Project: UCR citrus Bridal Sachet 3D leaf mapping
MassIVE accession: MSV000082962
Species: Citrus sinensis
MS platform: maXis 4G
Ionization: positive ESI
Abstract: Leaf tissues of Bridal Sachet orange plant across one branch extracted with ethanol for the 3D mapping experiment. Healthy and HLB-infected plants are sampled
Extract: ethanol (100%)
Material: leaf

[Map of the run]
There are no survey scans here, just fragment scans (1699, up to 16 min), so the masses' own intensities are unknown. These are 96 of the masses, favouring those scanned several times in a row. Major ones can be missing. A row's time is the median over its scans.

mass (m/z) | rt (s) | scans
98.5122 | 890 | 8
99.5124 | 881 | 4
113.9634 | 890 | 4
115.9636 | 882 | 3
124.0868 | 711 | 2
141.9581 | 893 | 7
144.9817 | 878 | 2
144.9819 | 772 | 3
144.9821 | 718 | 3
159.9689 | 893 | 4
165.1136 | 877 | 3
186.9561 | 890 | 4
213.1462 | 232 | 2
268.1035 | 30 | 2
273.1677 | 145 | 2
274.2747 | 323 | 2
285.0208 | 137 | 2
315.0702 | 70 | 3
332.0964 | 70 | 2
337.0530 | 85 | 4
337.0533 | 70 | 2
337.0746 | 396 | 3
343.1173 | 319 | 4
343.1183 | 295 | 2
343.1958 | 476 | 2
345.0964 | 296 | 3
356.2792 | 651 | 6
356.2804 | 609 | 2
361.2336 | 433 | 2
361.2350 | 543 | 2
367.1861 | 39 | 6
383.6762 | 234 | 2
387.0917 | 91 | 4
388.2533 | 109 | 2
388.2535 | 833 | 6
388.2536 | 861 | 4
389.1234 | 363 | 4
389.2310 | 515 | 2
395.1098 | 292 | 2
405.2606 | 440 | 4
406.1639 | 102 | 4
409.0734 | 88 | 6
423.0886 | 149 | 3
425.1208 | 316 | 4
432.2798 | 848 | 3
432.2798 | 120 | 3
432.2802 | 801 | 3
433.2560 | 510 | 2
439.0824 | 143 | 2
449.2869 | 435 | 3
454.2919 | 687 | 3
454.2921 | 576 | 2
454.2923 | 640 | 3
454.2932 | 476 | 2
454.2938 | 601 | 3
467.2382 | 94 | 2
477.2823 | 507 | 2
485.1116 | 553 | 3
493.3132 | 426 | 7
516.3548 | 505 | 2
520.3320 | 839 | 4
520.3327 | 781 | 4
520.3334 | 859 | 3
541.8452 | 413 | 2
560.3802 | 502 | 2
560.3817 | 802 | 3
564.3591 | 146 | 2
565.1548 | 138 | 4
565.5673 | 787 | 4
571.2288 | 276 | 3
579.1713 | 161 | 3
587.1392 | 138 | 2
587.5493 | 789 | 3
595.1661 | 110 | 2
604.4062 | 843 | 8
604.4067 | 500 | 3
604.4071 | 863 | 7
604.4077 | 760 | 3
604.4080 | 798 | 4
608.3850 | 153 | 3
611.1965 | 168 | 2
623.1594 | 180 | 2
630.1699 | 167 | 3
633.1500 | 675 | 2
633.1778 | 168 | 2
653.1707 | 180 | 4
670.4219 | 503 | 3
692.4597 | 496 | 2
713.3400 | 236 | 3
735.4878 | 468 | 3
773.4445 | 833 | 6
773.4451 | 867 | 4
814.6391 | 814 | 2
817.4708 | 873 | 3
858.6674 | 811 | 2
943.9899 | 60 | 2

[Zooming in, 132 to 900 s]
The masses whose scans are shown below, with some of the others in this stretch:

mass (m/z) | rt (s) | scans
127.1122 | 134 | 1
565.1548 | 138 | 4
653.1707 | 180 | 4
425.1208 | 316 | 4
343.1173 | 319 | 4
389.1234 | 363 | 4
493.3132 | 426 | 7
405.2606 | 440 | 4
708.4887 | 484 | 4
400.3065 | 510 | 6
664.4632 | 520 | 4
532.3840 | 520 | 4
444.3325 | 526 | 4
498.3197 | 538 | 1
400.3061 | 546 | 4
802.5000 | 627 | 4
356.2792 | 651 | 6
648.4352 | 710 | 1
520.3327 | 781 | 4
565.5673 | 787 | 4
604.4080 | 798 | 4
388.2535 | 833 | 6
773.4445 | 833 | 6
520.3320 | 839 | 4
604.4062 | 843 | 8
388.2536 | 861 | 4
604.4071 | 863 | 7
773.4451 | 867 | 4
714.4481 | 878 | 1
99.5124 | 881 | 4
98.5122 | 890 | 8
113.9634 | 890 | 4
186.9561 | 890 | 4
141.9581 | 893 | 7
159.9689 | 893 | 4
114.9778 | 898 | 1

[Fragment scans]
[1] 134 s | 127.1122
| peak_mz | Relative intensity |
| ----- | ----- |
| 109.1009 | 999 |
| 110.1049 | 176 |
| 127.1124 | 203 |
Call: C8H15O+; most likely C8H14O as [M+H]+. No structure assigned. (p = 0.73).
Peaks: 109.1009 C8H13+; 127.1124 C8H15O+ precursor

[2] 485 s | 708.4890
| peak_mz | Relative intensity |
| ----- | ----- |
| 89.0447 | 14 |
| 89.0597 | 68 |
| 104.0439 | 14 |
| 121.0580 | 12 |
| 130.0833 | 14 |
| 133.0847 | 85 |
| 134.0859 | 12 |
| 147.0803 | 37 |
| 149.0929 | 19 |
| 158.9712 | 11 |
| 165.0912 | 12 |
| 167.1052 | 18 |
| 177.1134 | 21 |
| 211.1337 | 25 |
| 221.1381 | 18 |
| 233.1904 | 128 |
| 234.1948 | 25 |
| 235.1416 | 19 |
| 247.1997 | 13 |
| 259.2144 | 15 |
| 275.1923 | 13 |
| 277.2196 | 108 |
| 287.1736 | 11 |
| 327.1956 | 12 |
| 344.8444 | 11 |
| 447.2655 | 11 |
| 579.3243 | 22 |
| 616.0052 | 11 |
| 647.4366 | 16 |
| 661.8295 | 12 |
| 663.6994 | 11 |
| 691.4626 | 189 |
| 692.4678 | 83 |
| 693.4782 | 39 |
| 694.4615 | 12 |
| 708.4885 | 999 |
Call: C36H70NO12+; most likely C36H66O12 as [M+NH4]+. No structure assigned. (p = 0.92).
Candidates for C36H66O12 [M+NH4]+, with the chance of each: Octoxynol-11, CC(C)(C)CC(C)(C)c1ccc(OCCOCCOCCOCCOCCOCCOCCOCCOCCOCCOCCO)cc1: 0.51; CCCCCCCCc1ccc(OCCOCCOCCOCCOCCOCCOCCOCCOCCOCCOCCO)cc1: 0.11; none of these: 0.38
Peaks: 89.0597 C4H9O2+; 147.0803 C10H11O+; 165.0912 C10H13O2+; 167.1052 C10H15O2+; 211.1337 C12H19O3+; 221.1381 C10H21O5+; 327.1956 C21H27O3+; 647.4366 C34H63O11+; 691.4626 C36H67O12+; 708.4885 C36H70NO12+ precursor

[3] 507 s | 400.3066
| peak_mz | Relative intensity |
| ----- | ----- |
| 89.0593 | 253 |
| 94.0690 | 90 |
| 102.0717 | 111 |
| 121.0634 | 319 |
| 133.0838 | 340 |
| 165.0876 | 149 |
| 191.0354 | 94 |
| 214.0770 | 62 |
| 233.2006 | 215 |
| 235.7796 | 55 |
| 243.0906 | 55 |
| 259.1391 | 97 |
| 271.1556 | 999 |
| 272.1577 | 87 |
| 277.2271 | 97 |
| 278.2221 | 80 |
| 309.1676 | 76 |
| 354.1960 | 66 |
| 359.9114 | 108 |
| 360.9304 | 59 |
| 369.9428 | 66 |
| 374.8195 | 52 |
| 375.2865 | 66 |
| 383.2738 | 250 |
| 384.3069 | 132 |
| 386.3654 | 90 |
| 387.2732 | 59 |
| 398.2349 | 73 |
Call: Ion formula C22H42NO5+; adduct and structure open. (p = 0.97).
Peaks: 121.0634 C8H9O+; 271.1556 C14H23O5+

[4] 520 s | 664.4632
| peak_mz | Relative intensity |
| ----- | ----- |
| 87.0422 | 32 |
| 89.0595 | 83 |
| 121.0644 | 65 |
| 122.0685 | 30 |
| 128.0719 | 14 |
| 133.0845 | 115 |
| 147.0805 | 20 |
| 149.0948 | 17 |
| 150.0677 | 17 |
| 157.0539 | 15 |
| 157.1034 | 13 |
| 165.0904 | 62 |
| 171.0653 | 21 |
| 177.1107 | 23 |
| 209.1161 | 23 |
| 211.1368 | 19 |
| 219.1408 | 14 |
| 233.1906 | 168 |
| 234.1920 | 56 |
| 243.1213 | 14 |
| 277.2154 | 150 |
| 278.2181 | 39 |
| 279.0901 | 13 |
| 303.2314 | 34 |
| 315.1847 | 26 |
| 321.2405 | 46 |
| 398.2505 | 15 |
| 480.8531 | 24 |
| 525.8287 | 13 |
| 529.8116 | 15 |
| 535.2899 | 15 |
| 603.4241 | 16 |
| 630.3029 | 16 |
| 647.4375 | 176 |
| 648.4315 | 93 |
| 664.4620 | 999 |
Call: Ion formula C34H66NO11+; adduct and structure open. (p = 0.99).
Peaks: 87.0422 C4H7O2+; 89.0595 C4H9O2+; 121.0644 C8H9O+; 147.0805 C10H11O+; 149.0948 C10H13O+; 165.0904 C10H13O2+; 171.0653 C8H11O4+; 209.1161 C12H17O3+; 243.1213 C12H19O5+; 277.2154 C18H29O2+; 303.2314 C20H31O2+; 321.2405 C20H33O3+; 647.4375 C34H63O11+; 648.4315 C33H62NO11+; 664.4620 C34H66NO11+ precursor

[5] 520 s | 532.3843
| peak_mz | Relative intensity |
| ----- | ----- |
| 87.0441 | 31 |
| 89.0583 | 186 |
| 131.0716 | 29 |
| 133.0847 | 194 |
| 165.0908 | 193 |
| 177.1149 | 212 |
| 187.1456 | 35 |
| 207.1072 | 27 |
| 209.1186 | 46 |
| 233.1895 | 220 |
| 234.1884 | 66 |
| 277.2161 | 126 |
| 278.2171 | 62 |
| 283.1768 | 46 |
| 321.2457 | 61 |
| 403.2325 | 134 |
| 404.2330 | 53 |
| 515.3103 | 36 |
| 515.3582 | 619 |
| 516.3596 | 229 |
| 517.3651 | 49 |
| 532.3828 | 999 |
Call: Ion formula C28H54NO8+; adduct and structure open. (p = 1.00).
Peaks: 87.0441 C4H7O2+; 165.0908 C10H13O2+; 187.1456 C14H19+; 277.2161 C18H29O2+; 403.2325 C20H35O8+; 515.3582 C28H51O8+; 532.3828 C28H54NO8+ precursor

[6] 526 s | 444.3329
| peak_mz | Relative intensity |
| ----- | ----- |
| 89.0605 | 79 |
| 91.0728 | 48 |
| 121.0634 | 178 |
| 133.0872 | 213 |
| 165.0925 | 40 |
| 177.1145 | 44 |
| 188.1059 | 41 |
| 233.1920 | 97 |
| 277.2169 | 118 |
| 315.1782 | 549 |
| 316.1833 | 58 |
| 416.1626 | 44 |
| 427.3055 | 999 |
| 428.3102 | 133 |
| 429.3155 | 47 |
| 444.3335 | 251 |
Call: Ion formula C24H46NO6+; adduct and structure open. (p = 0.99).
Peaks: 121.0634 C8H9O+; 188.1059 C12H14NO+; 315.1782 C16H27O6+; 427.3055 C24H43O6+; 444.3335 C24H46NO6+ precursor

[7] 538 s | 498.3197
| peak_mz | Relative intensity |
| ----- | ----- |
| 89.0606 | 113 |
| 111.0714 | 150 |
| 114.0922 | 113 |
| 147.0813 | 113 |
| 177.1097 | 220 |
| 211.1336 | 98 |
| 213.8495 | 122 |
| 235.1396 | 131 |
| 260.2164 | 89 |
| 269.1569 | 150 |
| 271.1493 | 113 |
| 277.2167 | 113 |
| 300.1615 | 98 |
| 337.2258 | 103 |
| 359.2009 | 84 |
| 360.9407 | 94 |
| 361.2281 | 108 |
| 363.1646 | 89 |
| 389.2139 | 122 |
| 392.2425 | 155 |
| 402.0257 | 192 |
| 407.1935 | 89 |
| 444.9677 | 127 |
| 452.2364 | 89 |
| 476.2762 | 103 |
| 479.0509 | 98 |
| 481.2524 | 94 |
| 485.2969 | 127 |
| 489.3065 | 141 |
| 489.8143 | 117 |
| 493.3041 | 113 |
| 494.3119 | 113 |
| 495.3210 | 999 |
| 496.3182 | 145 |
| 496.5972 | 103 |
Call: Low-mass fragments fit 114.0922 C6H12NO+, 89.0606 C4H9O2+.

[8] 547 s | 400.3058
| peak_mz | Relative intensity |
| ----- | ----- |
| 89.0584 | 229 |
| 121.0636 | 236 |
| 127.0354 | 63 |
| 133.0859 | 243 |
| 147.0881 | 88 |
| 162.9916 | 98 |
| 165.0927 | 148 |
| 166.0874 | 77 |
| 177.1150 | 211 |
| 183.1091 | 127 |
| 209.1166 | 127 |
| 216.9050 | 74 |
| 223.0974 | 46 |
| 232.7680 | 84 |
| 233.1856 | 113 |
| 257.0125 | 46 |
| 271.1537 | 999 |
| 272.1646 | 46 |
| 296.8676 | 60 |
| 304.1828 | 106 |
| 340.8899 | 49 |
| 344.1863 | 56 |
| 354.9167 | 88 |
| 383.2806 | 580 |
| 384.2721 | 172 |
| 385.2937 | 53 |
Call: Ion formula C22H42NO5+; adduct and structure open. (p = 0.99). Likely class: Benzene and substituted derivatives.
Peaks: 121.0636 C8H9O+; 209.1166 C12H17O3+; 271.1537 C14H23O5+; 383.2806 C22H39O5+; 384.2721 C21H38NO5+

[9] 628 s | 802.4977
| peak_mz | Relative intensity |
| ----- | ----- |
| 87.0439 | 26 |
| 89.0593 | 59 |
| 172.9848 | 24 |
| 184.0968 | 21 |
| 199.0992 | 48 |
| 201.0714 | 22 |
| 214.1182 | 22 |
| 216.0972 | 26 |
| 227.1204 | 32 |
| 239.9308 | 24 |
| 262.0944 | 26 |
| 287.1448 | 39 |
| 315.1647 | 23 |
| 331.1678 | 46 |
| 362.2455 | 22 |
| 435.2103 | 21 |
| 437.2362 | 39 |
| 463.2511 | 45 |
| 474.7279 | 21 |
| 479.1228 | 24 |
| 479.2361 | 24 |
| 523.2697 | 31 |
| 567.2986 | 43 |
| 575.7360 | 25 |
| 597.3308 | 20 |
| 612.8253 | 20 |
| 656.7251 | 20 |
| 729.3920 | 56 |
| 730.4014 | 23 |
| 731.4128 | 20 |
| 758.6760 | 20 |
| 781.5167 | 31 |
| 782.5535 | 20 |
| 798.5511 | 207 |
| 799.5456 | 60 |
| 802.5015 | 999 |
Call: Low-mass fragments fit 89.0593 C4H9O2+, 87.0439 C4H7O2+. Commonly read as 89.0593 (polyethylene glycol unit), though other structures fit.

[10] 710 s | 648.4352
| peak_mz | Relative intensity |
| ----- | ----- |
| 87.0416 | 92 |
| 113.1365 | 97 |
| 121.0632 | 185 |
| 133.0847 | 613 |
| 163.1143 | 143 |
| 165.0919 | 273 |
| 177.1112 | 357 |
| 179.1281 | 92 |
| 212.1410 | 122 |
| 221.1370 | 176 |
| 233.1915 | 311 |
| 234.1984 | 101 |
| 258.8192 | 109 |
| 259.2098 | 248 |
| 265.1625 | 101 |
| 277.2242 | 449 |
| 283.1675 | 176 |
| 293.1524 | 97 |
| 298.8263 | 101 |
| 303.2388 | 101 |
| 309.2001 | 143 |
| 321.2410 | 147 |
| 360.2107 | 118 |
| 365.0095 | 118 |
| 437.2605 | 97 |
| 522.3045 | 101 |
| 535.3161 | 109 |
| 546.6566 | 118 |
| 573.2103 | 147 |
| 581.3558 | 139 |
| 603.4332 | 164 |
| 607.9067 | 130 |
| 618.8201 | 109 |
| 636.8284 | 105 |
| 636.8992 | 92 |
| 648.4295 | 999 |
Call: Ion formula probably C34H63O11+. The selected precursor is its M+1 isotope peak.

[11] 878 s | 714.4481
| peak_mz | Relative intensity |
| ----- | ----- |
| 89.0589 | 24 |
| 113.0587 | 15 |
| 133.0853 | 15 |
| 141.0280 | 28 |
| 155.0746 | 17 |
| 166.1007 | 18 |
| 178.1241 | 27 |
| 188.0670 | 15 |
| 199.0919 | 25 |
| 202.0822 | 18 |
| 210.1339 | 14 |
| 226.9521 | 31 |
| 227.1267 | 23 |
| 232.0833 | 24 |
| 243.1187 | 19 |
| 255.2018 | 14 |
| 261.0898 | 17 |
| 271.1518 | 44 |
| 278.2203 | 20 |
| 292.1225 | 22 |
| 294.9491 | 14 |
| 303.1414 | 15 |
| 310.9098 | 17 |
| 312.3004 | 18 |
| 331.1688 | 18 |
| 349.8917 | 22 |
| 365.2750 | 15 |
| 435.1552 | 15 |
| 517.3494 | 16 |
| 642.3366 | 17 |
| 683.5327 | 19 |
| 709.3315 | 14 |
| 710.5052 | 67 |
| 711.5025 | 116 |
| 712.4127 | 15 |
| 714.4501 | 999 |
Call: Low-mass fragments fit 141.0280 C5H5N2O3+, 89.0589 C4H9O2+. Commonly read as 89.0589 (polyethylene glycol unit), though other structures fit.

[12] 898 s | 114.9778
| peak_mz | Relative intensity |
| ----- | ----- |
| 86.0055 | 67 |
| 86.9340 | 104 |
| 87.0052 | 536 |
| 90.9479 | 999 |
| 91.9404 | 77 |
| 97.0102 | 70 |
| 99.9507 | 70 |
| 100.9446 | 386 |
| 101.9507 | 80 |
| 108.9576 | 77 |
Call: Reads as inorganic or metal-containing ion. (p = 0.80)

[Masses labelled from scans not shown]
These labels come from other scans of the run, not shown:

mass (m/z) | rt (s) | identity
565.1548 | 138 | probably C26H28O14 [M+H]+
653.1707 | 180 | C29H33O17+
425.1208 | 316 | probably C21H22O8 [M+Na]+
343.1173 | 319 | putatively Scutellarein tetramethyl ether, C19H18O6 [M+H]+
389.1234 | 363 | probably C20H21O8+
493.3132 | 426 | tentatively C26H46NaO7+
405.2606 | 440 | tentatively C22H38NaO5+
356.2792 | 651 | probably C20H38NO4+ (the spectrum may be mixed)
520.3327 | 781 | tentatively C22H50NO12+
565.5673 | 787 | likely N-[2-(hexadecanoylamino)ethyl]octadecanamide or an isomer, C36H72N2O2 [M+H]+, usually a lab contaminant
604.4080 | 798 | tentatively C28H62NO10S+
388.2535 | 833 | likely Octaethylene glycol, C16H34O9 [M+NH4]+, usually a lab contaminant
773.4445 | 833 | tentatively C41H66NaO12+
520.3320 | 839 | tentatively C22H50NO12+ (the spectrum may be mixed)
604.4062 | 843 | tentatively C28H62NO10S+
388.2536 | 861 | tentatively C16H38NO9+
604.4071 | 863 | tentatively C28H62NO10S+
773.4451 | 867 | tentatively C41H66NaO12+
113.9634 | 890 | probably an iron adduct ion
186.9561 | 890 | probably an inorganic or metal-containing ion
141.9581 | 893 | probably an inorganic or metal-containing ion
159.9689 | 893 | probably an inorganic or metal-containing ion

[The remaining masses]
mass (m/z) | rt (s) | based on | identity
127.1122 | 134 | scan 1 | probably C8H14O [M+H]+
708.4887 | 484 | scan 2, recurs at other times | probably C36H66O12 [M+NH4]+ (perhaps background, or a peak's tail)
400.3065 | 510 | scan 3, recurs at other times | C22H42NO5+ (perhaps background, or a peak's tail)
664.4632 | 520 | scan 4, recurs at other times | C34H66NO11+ (perhaps background, or a peak's tail)
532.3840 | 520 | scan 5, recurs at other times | C28H54NO8+ (perhaps background, or a peak's tail)
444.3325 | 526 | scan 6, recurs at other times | C24H46NO6+ (perhaps background, or a peak's tail)
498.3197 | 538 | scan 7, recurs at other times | unlabelled (perhaps background, or a peak's tail)
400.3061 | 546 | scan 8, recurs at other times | C22H42NO5+ (perhaps background, or a peak's tail)
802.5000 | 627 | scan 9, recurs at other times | unlabelled (perhaps background, or a peak's tail)
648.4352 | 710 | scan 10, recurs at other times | perhaps an isotope peak of C34H63O11+ (perhaps background, or a peak's tail)
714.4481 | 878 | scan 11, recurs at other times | unlabelled (perhaps background, or a peak's tail)
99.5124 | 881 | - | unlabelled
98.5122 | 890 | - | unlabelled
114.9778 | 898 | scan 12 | probably an inorganic or metal-containing ion